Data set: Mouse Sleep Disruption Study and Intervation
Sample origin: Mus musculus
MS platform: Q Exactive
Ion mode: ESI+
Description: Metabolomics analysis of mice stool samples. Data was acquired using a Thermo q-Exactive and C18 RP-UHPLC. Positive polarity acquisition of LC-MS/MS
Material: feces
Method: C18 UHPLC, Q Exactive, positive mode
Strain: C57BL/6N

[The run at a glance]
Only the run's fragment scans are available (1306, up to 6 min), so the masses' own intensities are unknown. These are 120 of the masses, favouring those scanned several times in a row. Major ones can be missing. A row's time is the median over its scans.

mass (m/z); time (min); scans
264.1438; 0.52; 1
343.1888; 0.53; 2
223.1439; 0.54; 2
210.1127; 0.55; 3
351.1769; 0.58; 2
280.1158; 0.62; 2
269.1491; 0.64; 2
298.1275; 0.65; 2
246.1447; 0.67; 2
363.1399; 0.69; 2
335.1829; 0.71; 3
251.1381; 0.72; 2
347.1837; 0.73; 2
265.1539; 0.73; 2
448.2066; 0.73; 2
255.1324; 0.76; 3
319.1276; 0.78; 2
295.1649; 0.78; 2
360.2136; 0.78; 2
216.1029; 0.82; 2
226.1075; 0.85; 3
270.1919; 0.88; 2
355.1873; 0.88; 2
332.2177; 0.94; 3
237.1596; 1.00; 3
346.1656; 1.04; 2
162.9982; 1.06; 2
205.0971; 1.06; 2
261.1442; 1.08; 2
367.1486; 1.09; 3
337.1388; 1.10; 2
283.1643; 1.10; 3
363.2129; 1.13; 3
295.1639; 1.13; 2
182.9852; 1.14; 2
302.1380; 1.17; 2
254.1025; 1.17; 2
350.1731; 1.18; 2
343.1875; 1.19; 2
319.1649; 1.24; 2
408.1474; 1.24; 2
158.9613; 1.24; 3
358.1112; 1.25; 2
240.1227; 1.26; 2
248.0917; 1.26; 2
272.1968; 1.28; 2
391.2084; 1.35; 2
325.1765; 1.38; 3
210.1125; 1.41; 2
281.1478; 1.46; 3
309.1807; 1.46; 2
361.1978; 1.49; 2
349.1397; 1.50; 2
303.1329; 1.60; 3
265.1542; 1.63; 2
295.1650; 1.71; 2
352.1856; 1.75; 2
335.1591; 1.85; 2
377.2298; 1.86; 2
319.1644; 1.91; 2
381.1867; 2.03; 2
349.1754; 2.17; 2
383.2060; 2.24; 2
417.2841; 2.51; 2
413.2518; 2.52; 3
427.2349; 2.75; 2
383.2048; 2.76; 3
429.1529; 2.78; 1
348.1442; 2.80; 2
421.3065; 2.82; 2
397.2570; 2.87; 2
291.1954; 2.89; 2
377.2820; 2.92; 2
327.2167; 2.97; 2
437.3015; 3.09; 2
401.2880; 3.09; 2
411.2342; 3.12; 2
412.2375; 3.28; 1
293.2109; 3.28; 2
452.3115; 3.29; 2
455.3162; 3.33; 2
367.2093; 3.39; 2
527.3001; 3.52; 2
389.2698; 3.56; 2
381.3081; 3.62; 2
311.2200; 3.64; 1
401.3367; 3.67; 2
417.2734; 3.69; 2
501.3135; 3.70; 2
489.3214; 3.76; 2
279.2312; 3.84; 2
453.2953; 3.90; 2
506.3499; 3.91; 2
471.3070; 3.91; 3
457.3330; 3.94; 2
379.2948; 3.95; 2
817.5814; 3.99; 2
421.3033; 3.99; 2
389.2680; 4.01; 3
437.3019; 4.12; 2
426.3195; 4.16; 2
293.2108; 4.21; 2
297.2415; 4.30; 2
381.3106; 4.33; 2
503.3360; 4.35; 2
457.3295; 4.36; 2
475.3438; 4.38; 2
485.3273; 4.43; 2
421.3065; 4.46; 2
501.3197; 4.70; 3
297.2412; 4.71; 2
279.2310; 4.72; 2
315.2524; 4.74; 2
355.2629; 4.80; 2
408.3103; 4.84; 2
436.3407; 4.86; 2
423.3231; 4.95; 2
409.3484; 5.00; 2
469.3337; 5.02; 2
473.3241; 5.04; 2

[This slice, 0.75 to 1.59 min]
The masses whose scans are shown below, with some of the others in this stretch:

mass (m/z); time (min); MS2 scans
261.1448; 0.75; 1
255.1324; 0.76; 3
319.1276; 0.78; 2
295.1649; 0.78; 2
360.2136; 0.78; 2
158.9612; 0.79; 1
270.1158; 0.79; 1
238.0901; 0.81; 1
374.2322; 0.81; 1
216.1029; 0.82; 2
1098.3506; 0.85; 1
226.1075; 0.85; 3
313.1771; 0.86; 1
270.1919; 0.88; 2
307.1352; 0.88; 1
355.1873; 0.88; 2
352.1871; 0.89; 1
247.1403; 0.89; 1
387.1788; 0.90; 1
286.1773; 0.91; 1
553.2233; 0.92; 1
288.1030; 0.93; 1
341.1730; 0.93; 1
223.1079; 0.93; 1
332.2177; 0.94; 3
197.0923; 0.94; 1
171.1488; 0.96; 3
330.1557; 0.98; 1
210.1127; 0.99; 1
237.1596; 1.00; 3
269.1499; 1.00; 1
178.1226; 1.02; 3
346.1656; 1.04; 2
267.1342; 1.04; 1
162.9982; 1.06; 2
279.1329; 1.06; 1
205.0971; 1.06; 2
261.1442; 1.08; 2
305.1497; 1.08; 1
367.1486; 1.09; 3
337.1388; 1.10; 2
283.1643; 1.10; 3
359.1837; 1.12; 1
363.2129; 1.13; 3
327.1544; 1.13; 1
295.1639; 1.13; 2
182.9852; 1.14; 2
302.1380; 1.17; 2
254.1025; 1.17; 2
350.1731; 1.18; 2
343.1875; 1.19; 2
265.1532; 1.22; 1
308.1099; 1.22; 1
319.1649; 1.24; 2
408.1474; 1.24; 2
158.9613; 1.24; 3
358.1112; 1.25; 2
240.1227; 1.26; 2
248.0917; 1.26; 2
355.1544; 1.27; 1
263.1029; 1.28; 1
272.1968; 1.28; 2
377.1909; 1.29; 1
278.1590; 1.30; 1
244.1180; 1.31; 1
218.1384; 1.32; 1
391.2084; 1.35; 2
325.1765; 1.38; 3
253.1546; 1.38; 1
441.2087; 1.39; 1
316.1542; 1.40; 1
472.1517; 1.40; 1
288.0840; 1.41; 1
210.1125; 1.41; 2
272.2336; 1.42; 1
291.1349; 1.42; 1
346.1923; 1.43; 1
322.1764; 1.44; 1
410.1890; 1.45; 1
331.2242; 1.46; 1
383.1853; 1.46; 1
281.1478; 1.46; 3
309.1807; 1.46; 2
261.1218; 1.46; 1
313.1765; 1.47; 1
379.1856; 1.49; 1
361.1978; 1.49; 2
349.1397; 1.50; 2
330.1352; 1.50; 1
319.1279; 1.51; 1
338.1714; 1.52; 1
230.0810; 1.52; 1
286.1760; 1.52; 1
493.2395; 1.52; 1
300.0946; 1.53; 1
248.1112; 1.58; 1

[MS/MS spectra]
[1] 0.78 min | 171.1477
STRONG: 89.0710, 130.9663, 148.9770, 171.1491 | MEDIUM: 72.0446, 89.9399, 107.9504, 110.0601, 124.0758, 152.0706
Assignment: Tentative composition C9H19N2O+. Some main peaks are unassigned, so the spectrum may be mixed.

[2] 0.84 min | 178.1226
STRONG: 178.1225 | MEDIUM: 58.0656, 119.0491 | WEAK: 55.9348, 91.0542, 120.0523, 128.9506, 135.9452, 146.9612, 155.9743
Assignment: Likely trimethyl(phenacyl)azanium, C[N+](C)(C)CC(=O)c1ccccc1 (C11H16NO, [M]+). Confidence 0.75.
Peak formulas, by exact mass:
- 178.1225: precursor
- 119.0491: C8H7O+ loss of C3H9N
- 91.0542: C7H7+ loss of C4H9NO
- 58.0656: C3H8N+ dimethyliminium
Chance of each structure for C11H16NO [M]+:
- 75% trimethyl(phenacyl)azanium, C[N+](C)(C)CC(=O)c1ccccc1
- 25% not listed

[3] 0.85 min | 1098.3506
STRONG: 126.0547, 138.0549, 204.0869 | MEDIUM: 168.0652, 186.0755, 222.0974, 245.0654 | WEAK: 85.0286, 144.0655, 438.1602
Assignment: By mass alone: 144.0655 C6H10NO3+, 85.0286 C4H5O2+. No formula scored well. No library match.

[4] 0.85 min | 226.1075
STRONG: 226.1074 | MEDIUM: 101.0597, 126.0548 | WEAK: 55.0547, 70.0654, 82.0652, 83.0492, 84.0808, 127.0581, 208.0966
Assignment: Ion C11H16NO4+, likely [M+H]+ of C11H15NO4; structure open. Confidence 0.87.
Peak formulas, by exact mass:
- 226.1074: precursor
- 208.0966: C11H14NO3+ loss of H2O
- 126.0548: C6H8NO2+
- 101.0597: C5H9O2+
- 84.0808: C5H10N+
- 83.0492: C5H7O+
- 82.0652: C5H8N+
- 70.0654: C4H8N+
- 55.0547: C4H7+
Chance of each structure for C11H15NO4 [M+H]+:
- 9% 5-(3-hydroxy-2-methyl-4-oxo-1-pyridinyl)pentanoic acid, Cc1c(O)c(=O)ccn1CCCCC(=O)O
- 5% Cc1cc(O)cc(=O)n1CCCCC(=O)O (in silico)
- 86% not listed

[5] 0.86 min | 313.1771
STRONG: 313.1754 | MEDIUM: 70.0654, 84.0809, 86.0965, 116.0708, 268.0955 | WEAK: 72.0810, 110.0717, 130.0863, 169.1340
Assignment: Tentative composition C15H25N2O5+. Confidence 0.50.
Peak formulas, by exact mass:
- 313.1754: precursor
- 169.1340: C9H17N2O+
- 116.0708: C5H10NO2+
- 86.0965: C5H12N+
- 84.0809: C5H10N+
- 72.0810: C4H10N+
- 70.0654: C4H8N+

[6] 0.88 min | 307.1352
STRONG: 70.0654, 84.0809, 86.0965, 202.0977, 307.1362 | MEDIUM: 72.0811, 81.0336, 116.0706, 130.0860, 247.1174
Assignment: By mass alone: 86.0965 C5H12N+, 84.0809 C5H10N+, 72.0811 C4H10N+, 70.0654 C4H8N+. Possible markers: 86.0965 (leucine or isoleucine immonium), 84.0809 (lysine or pipecolate immonium), 70.0654 (proline immonium). No formula scored well. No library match.

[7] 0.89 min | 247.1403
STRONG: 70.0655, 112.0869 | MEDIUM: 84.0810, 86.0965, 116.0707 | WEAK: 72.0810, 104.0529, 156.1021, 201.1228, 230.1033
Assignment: By mass alone: 156.1021 C8H14NO2+, 116.0707 C5H10NO2+, 86.0965 C5H12N+, 84.0810 C5H10N+, 72.0810 C4H10N+, 70.0655 C4H8N+. Possible markers: 86.0965 (leucine or isoleucine immonium), 84.0810 (lysine or pipecolate immonium), 70.0655 (proline immonium). Candidate ion formulas, none certain: C9H19N4O4+, score 0.12. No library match.

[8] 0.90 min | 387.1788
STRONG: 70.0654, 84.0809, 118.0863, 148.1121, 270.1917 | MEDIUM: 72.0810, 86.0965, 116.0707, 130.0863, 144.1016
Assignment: By mass alone: 148.1121 C10H14N+, 118.0863 C5H12NO2+, 116.0707 C5H10NO2+, 86.0965 C5H12N+, 84.0809 C5H10N+, 72.0810 C4H10N+, 70.0654 C4H8N+. Possible markers: 86.0965 (leucine or isoleucine immonium), 84.0809 (lysine or pipecolate immonium), 70.0654 (proline immonium). No formula scored well. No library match.

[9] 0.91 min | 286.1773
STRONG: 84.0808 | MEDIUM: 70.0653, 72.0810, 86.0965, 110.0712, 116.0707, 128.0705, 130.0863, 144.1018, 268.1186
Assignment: By mass alone: 116.0707 C5H10NO2+, 86.0965 C5H12N+, 84.0808 C5H10N+, 72.0810 C4H10N+, 70.0653 C4H8N+. Possible markers: 86.0965 (leucine or isoleucine immonium), 84.0808 (lysine or pipecolate immonium), 70.0653 (proline immonium). No formula scored well. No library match. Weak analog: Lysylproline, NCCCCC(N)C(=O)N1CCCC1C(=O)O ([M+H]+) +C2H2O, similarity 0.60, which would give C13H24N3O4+.

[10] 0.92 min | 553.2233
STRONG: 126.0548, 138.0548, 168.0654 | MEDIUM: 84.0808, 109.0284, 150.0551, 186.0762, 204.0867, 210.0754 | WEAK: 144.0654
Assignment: Ion C22H37N2O14+, likely [M+H]+ of C22H36N2O14; structure open. Confidence 0.80.
Peak formulas, by exact mass:
- 210.0754: C10H12NO4+
- 204.0867: C8H14NO5+
- 186.0762: C8H12NO4+
- 168.0654: C8H10NO3+
- 150.0551: C8H8NO2+
- 144.0654: C6H10NO3+
- 138.0548: C7H8NO2+
- 126.0548: C6H8NO2+
- 109.0284: C6H5O2+
- 84.0808: C5H10N+
Chance of each structure for C22H36N2O14 [M+H]+:
- 15% COC(=O)C(C)OC1C(NC(C)=O)C(O)OC(COC(C)=O)C1OC1OC(CO)C(O)C(O)C1NC(C)=O (in silico)
- 85% not listed

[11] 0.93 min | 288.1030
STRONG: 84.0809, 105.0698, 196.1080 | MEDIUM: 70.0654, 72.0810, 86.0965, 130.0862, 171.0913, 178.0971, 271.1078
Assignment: By mass alone: 105.0698 C8H9+, 86.0965 C5H12N+, 84.0809 C5H10N+, 72.0810 C4H10N+, 70.0654 C4H8N+. Possible markers: 86.0965 (leucine or isoleucine immonium), 84.0809 (lysine or pipecolate immonium), 70.0654 (proline immonium). No formula scored well. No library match.

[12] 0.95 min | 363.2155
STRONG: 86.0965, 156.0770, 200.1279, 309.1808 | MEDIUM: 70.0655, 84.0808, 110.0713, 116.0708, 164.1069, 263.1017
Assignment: By mass alone: 116.0708 C5H10NO2+, 86.0965 C5H12N+, 84.0808 C5H10N+, 70.0655 C4H8N+. Possible markers: 86.0965 (leucine or isoleucine immonium), 84.0808 (lysine or pipecolate immonium), 70.0655 (proline immonium). No formula scored well. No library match.

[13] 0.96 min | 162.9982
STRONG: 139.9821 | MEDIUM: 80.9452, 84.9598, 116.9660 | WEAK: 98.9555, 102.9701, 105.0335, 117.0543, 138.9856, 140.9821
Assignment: Reads as inorganic or metal-containing ion. Confidence 0.80.

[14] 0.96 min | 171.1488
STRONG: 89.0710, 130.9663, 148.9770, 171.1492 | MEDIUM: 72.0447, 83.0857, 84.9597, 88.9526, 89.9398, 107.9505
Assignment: Ion C9H19N2O+, likely [M+H]+ of C9H18N2O; structure open. Some main peaks are unassigned, so the spectrum may be mixed.

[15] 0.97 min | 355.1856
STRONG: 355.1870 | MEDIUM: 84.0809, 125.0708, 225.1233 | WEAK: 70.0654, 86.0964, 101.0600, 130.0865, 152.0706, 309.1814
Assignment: Tentative composition C17H27N2O6+. A better scan would help confirm this. Confidence 0.75.
Peak formulas, by exact mass:
- 355.1870: precursor
- 309.1814: C16H25N2O4+ loss of CH2O2
- 225.1233: C11H17N2O3+
- 152.0706: C8H10NO2+
- 125.0708: C6H9N2O+
- 101.0600: C5H9O2+
- 86.0964: C5H12N+
- 84.0809: C5H10N+
- 70.0654: C4H8N+

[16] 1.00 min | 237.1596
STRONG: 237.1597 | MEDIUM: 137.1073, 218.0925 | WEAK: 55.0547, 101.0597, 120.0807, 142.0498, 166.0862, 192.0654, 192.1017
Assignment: Ion C13H21N2O2+, likely [M+H]+ of C13H20N2O2; structure open. A better scan would help confirm this. Confidence 0.91.
Peak formulas, by exact mass:
- 237.1597: precursor
- 192.1017: C11H14NO2+ loss of C2H7N
- 166.0862: C9H12NO2+ loss of C4H9N
- 137.1073: C8H13N2+
- 120.0807: C8H10N+
- 101.0597: C5H9O2+
- 55.0547: C4H7+
Chance of each structure for C13H20N2O2 [M+H]+:
- 17% N-(4-aminobutyl)-3-(2-hydroxyphenyl)propanamide, NCCCCNC(=O)CCc1ccccc1O
- 16% N-(4-aminobutyl)-3-(4-hydroxyphenyl)propanimidic acid, NCCCCNC(=O)CCc1ccc(O)cc1
- 67% not listed

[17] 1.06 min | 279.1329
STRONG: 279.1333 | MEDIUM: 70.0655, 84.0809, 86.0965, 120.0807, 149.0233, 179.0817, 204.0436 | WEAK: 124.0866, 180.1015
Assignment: Tentative composition C14H19N2O4+. A better scan would help confirm this. Confidence 0.51.
Peak formulas, by exact mass:
- 279.1333: precursor
- 180.1015: C10H14NO2+ loss of C4H5NO2
- 179.0817: C9H11N2O2+
- 149.0233: C8H5O3+
- 120.0807: C8H10N+
- 86.0965: C5H12N+
- 84.0809: C5H10N+
- 70.0655: C4H8N+

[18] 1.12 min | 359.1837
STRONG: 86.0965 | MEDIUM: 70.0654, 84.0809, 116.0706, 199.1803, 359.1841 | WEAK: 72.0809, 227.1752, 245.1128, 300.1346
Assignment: By mass alone: 116.0706 C5H10NO2+, 86.0965 C5H12N+, 84.0809 C5H10N+, 72.0809 C4H10N+, 70.0654 C4H8N+. Possible markers: 86.0965 (leucine or isoleucine immonium), 84.0809 (lysine or pipecolate immonium), 70.0654 (proline immonium). No formula scored well. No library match.

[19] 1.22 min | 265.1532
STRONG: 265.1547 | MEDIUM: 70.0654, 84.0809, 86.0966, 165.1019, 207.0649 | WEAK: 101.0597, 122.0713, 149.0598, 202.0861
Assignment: Tentatively Feruloylputrescine, COc1cc(C=CC(=O)NCCCCN)ccc1O (C14H20N2O3, [M+H]+). Confidence 0.69. Class: Cinnamic acids and derivatives. A better scan would help confirm this.
Peak formulas, by exact mass:
- 265.1547: precursor
- 202.0861: C12H12NO2+
- 165.1019: C9H13N2O+
- 149.0598: C9H9O2+
- 101.0597: C5H9O2+
- 86.0966: C5H12N+
- 84.0809: C5H10N+
- 70.0654: C4H8N+
Chance of each structure for C14H20N2O3 [M+H]+:
- 69% Feruloylputrescine, COc1cc(C=CC(=O)NCCCCN)ccc1O
- 6% COc1ccc(C=CC(=O)NCCCCN)cc1O
- 25% not listed

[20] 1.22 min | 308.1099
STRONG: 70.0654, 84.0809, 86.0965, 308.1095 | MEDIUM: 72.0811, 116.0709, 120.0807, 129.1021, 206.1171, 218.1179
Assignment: By mass alone: 120.0807 C8H10N+, 116.0709 C5H10NO2+, 86.0965 C5H12N+, 84.0809 C5H10N+, 72.0811 C4H10N+, 70.0654 C4H8N+. Possible markers: 120.0807 (phenylalanine immonium), 86.0965 (leucine or isoleucine immonium), 84.0809 (lysine or pipecolate immonium). No formula scored well. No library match.

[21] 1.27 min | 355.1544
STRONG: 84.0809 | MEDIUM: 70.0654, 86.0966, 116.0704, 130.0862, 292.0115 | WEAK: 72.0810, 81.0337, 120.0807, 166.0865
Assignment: By mass alone: 120.0807 C8H10N+, 116.0704 C5H10NO2+, 86.0966 C5H12N+, 84.0809 C5H10N+, 81.0337 C5H5O+, 72.0810 C4H10N+, 70.0654 C4H8N+. Possible markers: 86.0966 (leucine or isoleucine immonium), 84.0809 (lysine or pipecolate immonium), 70.0654 (proline immonium). No formula scored well. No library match.

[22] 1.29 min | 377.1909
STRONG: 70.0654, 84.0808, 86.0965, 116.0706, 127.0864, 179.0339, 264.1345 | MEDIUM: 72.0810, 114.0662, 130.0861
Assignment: By mass alone: 116.0706 C5H10NO2+, 86.0965 C5H12N+, 84.0808 C5H10N+, 72.0810 C4H10N+, 70.0654 C4H8N+. Possible markers: 86.0965 (leucine or isoleucine immonium), 84.0808 (lysine or pipecolate immonium), 70.0654 (proline immonium). Candidate ion formulas, none certain: C16H29N2O8+, score 0.27. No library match.

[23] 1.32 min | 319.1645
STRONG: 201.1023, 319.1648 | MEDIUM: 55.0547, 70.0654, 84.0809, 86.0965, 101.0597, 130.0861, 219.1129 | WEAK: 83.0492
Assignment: Tentative composition C17H23N2O4+. Confidence 0.74.
Peak formulas, by exact mass:
- 319.1648: precursor
- 219.1129: C12H15N2O2+
- 201.1023: C12H13N2O+
- 101.0597: C5H9O2+
- 86.0965: C5H12N+
- 84.0809: C5H10N+
- 83.0492: C5H7O+
- 70.0654: C4H8N+
- 55.0547: C4H7+

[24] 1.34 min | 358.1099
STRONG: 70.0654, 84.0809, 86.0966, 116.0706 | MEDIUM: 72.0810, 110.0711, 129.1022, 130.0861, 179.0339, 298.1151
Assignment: By mass alone: 116.0706 C5H10NO2+, 86.0966 C5H12N+, 84.0809 C5H10N+, 72.0810 C4H10N+, 70.0654 C4H8N+. Possible markers: 86.0966 (leucine or isoleucine immonium), 84.0809 (lysine or pipecolate immonium), 70.0654 (proline immonium). No formula scored well. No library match.

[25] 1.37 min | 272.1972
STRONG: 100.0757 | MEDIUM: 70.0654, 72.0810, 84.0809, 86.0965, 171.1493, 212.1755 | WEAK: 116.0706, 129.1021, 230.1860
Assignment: Tentatively N-[4-[3-acetamidopropyl(acetyl)amino]butyl]acetamide, CC(=O)NCCCCN(CCCNC(C)=O)C(C)=O (C13H25N3O3, [M+H]+). Confidence 0.54.
Peak formulas, by exact mass:
- 230.1860: C11H24N3O2+ loss of C2H2O
- 212.1755: C11H22N3O+ loss of C2H4O2
- 171.1493: C9H19N2O+
- 129.1021: C6H13N2O+
- 116.0706: C5H10NO2+
- 100.0757: C5H10NO+
- 86.0965: C5H12N+
- 84.0809: C5H10N+
- 72.0810: C4H10N+
- 70.0654: C4H8N+
Chance of each structure for C13H25N3O3 [M+H]+:
- 54% N-[4-[3-acetamidopropyl(acetyl)amino]butyl]acetamide, CC(=O)NCCCCN(CCCNC(C)=O)C(C)=O
- 46% not listed

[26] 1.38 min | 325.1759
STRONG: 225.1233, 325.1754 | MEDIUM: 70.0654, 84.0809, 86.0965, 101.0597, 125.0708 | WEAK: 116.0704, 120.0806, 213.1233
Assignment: Tentative composition C16H25N2O5+. This ion alone may not settle the call. Confidence 0.56.
Peak formulas, by exact mass:
- 325.1754: precursor
- 225.1233: C11H17N2O3+
- 213.1233: C10H17N2O3+
- 125.0708: C6H9N2O+
- 120.0806: C8H10N+
- 116.0704: C5H10NO2+
- 101.0597: C5H9O2+
- 86.0965: C5H12N+
- 84.0809: C5H10N+
- 70.0654: C4H8N+

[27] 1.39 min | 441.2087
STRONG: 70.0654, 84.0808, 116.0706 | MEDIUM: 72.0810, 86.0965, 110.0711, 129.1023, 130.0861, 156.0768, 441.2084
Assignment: By mass alone: 116.0706 C5H10NO2+, 86.0965 C5H12N+, 84.0808 C5H10N+, 72.0810 C4H10N+, 70.0654 C4H8N+. Possible markers: 86.0965 (leucine or isoleucine immonium), 84.0808 (lysine or pipecolate immonium), 70.0654 (proline immonium). No formula scored well. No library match.

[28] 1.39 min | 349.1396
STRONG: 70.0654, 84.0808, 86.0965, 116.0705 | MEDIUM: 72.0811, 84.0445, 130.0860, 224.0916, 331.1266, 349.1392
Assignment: Candidate ion formulas, none certain: C17H21N2O6+, score 0.81. Top candidate: [M+H]+ of C17H20N2O6. Assuming C17H21N2O6+: fragments: 224.0916 C11H14NO4+, 116.0705 C5H10NO2+, 86.0965 C5H12N+, 84.0808 C5H10N+, 84.0445 C4H6NO+, 72.0811 C4H10N+, 70.0654 C4H8N+. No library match.

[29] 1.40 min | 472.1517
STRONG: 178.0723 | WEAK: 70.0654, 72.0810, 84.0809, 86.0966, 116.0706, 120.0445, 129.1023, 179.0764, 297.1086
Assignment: By mass alone: 116.0706 C5H10NO2+, 86.0966 C5H12N+, 84.0809 C5H10N+, 70.0654 C4H8N+. No formula scored well. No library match.

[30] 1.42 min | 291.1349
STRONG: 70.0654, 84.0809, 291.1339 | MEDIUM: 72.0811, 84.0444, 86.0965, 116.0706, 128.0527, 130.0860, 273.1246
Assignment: Tentative composition C15H19N2O4+. Confidence 0.79.
Peak formulas, by exact mass:
- 291.1339: precursor
- 273.1246: C15H17N2O3+ loss of H2O
- 116.0706: C5H10NO2+
- 86.0965: C5H12N+
- 84.0809: C5H10N+
- 84.0444: C4H6NO+
- 72.0811: C4H10N+
- 70.0654: C4H8N+

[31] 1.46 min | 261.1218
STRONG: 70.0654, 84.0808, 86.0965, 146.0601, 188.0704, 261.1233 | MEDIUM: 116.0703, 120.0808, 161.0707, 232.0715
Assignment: Ion C14H17N2O3+, likely [M+H]+ of C14H16N2O3; structure open. Confidence 0.88.
Peak formulas, by exact mass:
- 261.1233: precursor
- 188.0704: C11H10NO2+ loss of C3H7NO
- 161.0707: C9H9N2O+
- 146.0601: C9H8NO+
- 120.0808: C8H10N+
- 116.0703: C5H10NO2+
- 86.0965: C5H12N+
- 84.0808: C5H10N+
- 70.0654: C4H8N+
Chance of each structure for C14H16N2O3 [M+H]+:
- 6% 3-(1H-indol-3-yl)-2-(propanoylamino)propanoic acid, CCC(=O)NC(Cc1c[nH]c2ccccc12)C(=O)O (in silico)
- 5% cyclo(tyrosyl-prolyl), O=C1NC(Cc2ccc(O)cc2)C(=O)N2CCCC12
- 89% not listed

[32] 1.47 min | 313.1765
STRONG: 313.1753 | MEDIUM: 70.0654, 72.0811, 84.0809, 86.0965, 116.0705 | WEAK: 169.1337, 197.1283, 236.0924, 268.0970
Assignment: Tentative composition C15H25N2O5+. Confidence 0.50.
Peak formulas, by exact mass:
- 313.1753: precursor
- 236.0924: C12H14NO4+
- 197.1283: C10H17N2O2+
- 169.1337: C9H17N2O+
- 116.0705: C5H10NO2+
- 86.0965: C5H12N+
- 84.0809: C5H10N+
- 72.0811: C4H10N+
- 70.0654: C4H8N+

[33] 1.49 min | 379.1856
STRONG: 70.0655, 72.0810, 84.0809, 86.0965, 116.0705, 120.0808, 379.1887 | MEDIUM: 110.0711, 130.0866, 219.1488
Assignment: By mass alone: 120.0808 C8H10N+, 116.0705 C5H10NO2+, 86.0965 C5H12N+, 84.0809 C5H10N+, 72.0810 C4H10N+, 70.0655 C4H8N+. Possible markers: 120.0808 (phenylalanine immonium), 86.0965 (leucine or isoleucine immonium), 84.0809 (lysine or pipecolate immonium). Candidate ion formulas, none certain: C19H27N2O6+, score 0.30. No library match.

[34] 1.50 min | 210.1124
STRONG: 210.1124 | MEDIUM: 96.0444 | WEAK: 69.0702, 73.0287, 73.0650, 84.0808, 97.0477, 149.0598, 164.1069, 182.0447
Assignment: Tentative composition C11H16NO3+. Confidence 0.58.
Peak formulas, by exact mass:
- 210.1124: precursor
- 164.1069: C10H14NO+ loss of CH2O2
- 149.0598: C9H9O2+ loss of C2H7NO
- 96.0444: C5H6NO+
- 84.0808: C5H10N+
- 73.0650: C4H9O+
- 73.0287: C3H5O2+
- 69.0702: C5H9+
Chance of each structure for C11H15NO3 [M+H]+:
- 11% 6-(4-oxo-1-pyridinyl)hexanoic acid, O=C(O)CCCCCn1ccc(=O)cc1
- 5% 6-pyridin-3-yloxyhexanoic acid, O=C(O)CCCCCOc1cccnc1
- 84% not listed

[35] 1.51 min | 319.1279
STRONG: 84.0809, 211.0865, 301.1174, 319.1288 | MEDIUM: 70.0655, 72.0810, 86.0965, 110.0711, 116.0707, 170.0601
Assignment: Ion C16H19N2O5+, likely [M+H]+ of C16H18N2O5; structure open. Confidence 0.77.
Peak formulas, by exact mass:
- 319.1288: precursor
- 301.1174: C16H17N2O4+ loss of H2O
- 211.0865: C13H11N2O+
- 170.0601: C11H8NO+
- 116.0707: C5H10NO2+
- 86.0965: C5H12N+
- 84.0809: C5H10N+
- 72.0810: C4H10N+
- 70.0655: C4H8N+
Chance of each structure for C16H18N2O5 [M+H]+:
- 11% 1-(9H-pyrido[3,4-b]indol-1-yl)pentane-1,2,3,4,5-pentol, OCC(O)C(O)C(O)C(O)c1nccc2c1[nH]c1ccccc12 (in silico)
- 6% OCc1cc2c([nH]c3ccccc32)c(C(O)C(O)C(O)CO)n1
- 4% 1-(1H-perimidin-2-yl)pentane-1,2,3,4,5-pentol, OCC(O)C(O)C(O)C(O)C1=Nc2cccc3cccc(c23)N1
- 79% not listed

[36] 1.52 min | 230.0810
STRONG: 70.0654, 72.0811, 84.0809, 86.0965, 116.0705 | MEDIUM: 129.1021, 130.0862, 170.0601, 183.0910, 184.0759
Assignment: Tentative composition C13H12NO3+.

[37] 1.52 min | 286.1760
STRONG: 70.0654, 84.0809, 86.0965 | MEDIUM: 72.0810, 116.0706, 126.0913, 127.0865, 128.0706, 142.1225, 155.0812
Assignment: Tentative composition C13H24N3O4+. Confidence 0.72.
Peak formulas, by exact mass:
- 155.0812: C7H11N2O2+
- 142.1225: C8H16NO+
- 128.0706: C6H10NO2+
- 127.0865: C6H11N2O+
- 126.0913: C7H12NO+
- 116.0706: C5H10NO2+
- 86.0965: C5H12N+
- 84.0809: C5H10N+
- 72.0810: C4H10N+
- 70.0654: C4H8N+

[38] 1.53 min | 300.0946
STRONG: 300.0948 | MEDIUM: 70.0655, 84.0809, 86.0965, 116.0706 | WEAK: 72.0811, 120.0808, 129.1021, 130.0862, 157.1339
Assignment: Tentative composition C13H15N3NaO4+. This ion alone may not settle the call. Confidence 0.77.
Peak formulas, by exact mass:
- 300.0948: precursor
- 120.0808: C8H10N+
- 116.0706: C5H10NO2+
- 86.0965: C5H12N+
- 84.0809: C5H10N+
- 72.0811: C4H10N+
- 70.0655: C4H8N+

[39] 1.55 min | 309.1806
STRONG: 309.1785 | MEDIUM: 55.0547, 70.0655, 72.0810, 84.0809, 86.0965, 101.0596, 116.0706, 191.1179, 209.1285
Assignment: Candidate ion formulas, none certain: C16H25N2O4+, score 0.50. Top candidate: [M+H]+ of C16H24N2O4. Assuming C16H25N2O4+: peaks explained: 209.1285 C11H17N2O2+, 191.1179 C11H15N2O+, 116.0706 C5H10NO2+, 101.0596 C5H9O2+, 86.0965 C5H12N+, 84.0809 C5H10N+, 72.0810 C4H10N+, 70.0655 C4H8N+, 55.0547 C4H7+. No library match.

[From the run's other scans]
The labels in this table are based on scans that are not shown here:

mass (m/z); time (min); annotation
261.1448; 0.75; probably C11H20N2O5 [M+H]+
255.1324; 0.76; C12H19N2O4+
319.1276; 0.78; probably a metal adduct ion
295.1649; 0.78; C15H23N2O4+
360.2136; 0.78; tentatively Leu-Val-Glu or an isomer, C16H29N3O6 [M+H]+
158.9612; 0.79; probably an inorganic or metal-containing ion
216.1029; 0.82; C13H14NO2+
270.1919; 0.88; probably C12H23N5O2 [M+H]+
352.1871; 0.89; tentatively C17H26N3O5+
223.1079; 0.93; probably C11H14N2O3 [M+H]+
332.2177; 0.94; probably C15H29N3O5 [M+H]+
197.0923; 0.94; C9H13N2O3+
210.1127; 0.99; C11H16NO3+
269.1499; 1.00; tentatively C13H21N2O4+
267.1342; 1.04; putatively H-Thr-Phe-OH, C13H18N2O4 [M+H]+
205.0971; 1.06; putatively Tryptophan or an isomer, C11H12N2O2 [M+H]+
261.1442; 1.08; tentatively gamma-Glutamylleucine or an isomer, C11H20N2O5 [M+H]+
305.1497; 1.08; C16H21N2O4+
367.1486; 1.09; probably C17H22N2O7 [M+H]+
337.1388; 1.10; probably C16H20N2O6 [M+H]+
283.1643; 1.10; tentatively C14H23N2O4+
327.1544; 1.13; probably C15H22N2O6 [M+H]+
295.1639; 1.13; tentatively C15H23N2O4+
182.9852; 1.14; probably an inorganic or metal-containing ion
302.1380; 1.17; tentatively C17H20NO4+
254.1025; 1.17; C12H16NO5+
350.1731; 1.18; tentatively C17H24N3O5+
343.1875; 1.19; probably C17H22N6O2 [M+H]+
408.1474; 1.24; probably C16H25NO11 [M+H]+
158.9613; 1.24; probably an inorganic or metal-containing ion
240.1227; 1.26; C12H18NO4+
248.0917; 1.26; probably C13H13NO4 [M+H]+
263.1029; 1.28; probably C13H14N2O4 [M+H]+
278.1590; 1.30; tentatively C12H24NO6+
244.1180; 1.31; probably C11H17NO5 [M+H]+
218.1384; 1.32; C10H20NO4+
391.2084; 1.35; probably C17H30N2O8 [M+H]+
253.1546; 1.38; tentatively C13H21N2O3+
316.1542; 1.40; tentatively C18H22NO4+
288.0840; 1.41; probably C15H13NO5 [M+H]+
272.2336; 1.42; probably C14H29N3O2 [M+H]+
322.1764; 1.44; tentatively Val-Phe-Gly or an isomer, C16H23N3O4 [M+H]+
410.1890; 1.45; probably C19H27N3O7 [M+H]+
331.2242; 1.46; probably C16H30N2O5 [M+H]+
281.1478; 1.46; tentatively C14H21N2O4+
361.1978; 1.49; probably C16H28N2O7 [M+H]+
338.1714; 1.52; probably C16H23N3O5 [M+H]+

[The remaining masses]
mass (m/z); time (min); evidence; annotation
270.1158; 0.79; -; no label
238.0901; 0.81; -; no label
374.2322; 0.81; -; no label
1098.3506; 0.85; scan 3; no label
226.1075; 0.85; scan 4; probably C11H15NO4 [M+H]+
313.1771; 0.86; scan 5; tentatively C15H25N2O5+
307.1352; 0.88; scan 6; no label
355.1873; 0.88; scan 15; tentatively C17H27N2O6+
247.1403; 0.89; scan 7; no label
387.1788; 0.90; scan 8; no label
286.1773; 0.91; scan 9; no label
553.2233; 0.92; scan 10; probably C22H36N2O14 [M+H]+
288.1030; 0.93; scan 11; no label
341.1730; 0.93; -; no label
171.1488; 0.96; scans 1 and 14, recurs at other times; probably C9H18N2O [M+H]+ (the spectrum may be mixed) (perhaps background, or a peak's tail)
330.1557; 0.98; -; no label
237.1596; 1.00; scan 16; probably C13H20N2O2 [M+H]+
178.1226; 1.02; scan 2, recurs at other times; likely trimethyl(phenacyl)azanium, C11H16NO [M]+ (perhaps background, or a peak's tail)
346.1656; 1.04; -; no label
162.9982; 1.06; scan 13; probably an inorganic or metal-containing ion
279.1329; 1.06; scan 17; tentatively C14H19N2O4+
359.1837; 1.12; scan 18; no label
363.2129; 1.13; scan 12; no label
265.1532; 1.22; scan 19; tentatively Feruloylputrescine, C14H20N2O3 [M+H]+
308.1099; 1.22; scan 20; no label
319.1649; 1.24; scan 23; tentatively C17H23N2O4+
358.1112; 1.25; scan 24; no label
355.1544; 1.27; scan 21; no label
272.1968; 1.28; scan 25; tentatively N-[4-[3-acetamidopropyl(acetyl)amino]butyl]acetamide, C13H25N3O3 [M+H]+
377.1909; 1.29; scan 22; no label
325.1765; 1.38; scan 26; tentatively C16H25N2O5+
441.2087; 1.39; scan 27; no label
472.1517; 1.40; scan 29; no label
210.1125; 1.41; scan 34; tentatively C11H16NO3+
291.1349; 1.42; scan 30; tentatively C15H19N2O4+
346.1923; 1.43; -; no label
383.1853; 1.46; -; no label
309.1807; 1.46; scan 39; no label
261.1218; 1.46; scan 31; probably C14H16N2O3 [M+H]+
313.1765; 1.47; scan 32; tentatively C15H25N2O5+
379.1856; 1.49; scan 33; no label
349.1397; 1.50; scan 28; no label
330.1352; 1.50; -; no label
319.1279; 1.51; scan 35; probably C16H18N2O5 [M+H]+
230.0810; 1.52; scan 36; tentatively C13H12NO3+
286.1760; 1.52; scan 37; tentatively C13H24N3O4+
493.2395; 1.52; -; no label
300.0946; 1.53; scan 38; tentatively C13H15N3NaO4+
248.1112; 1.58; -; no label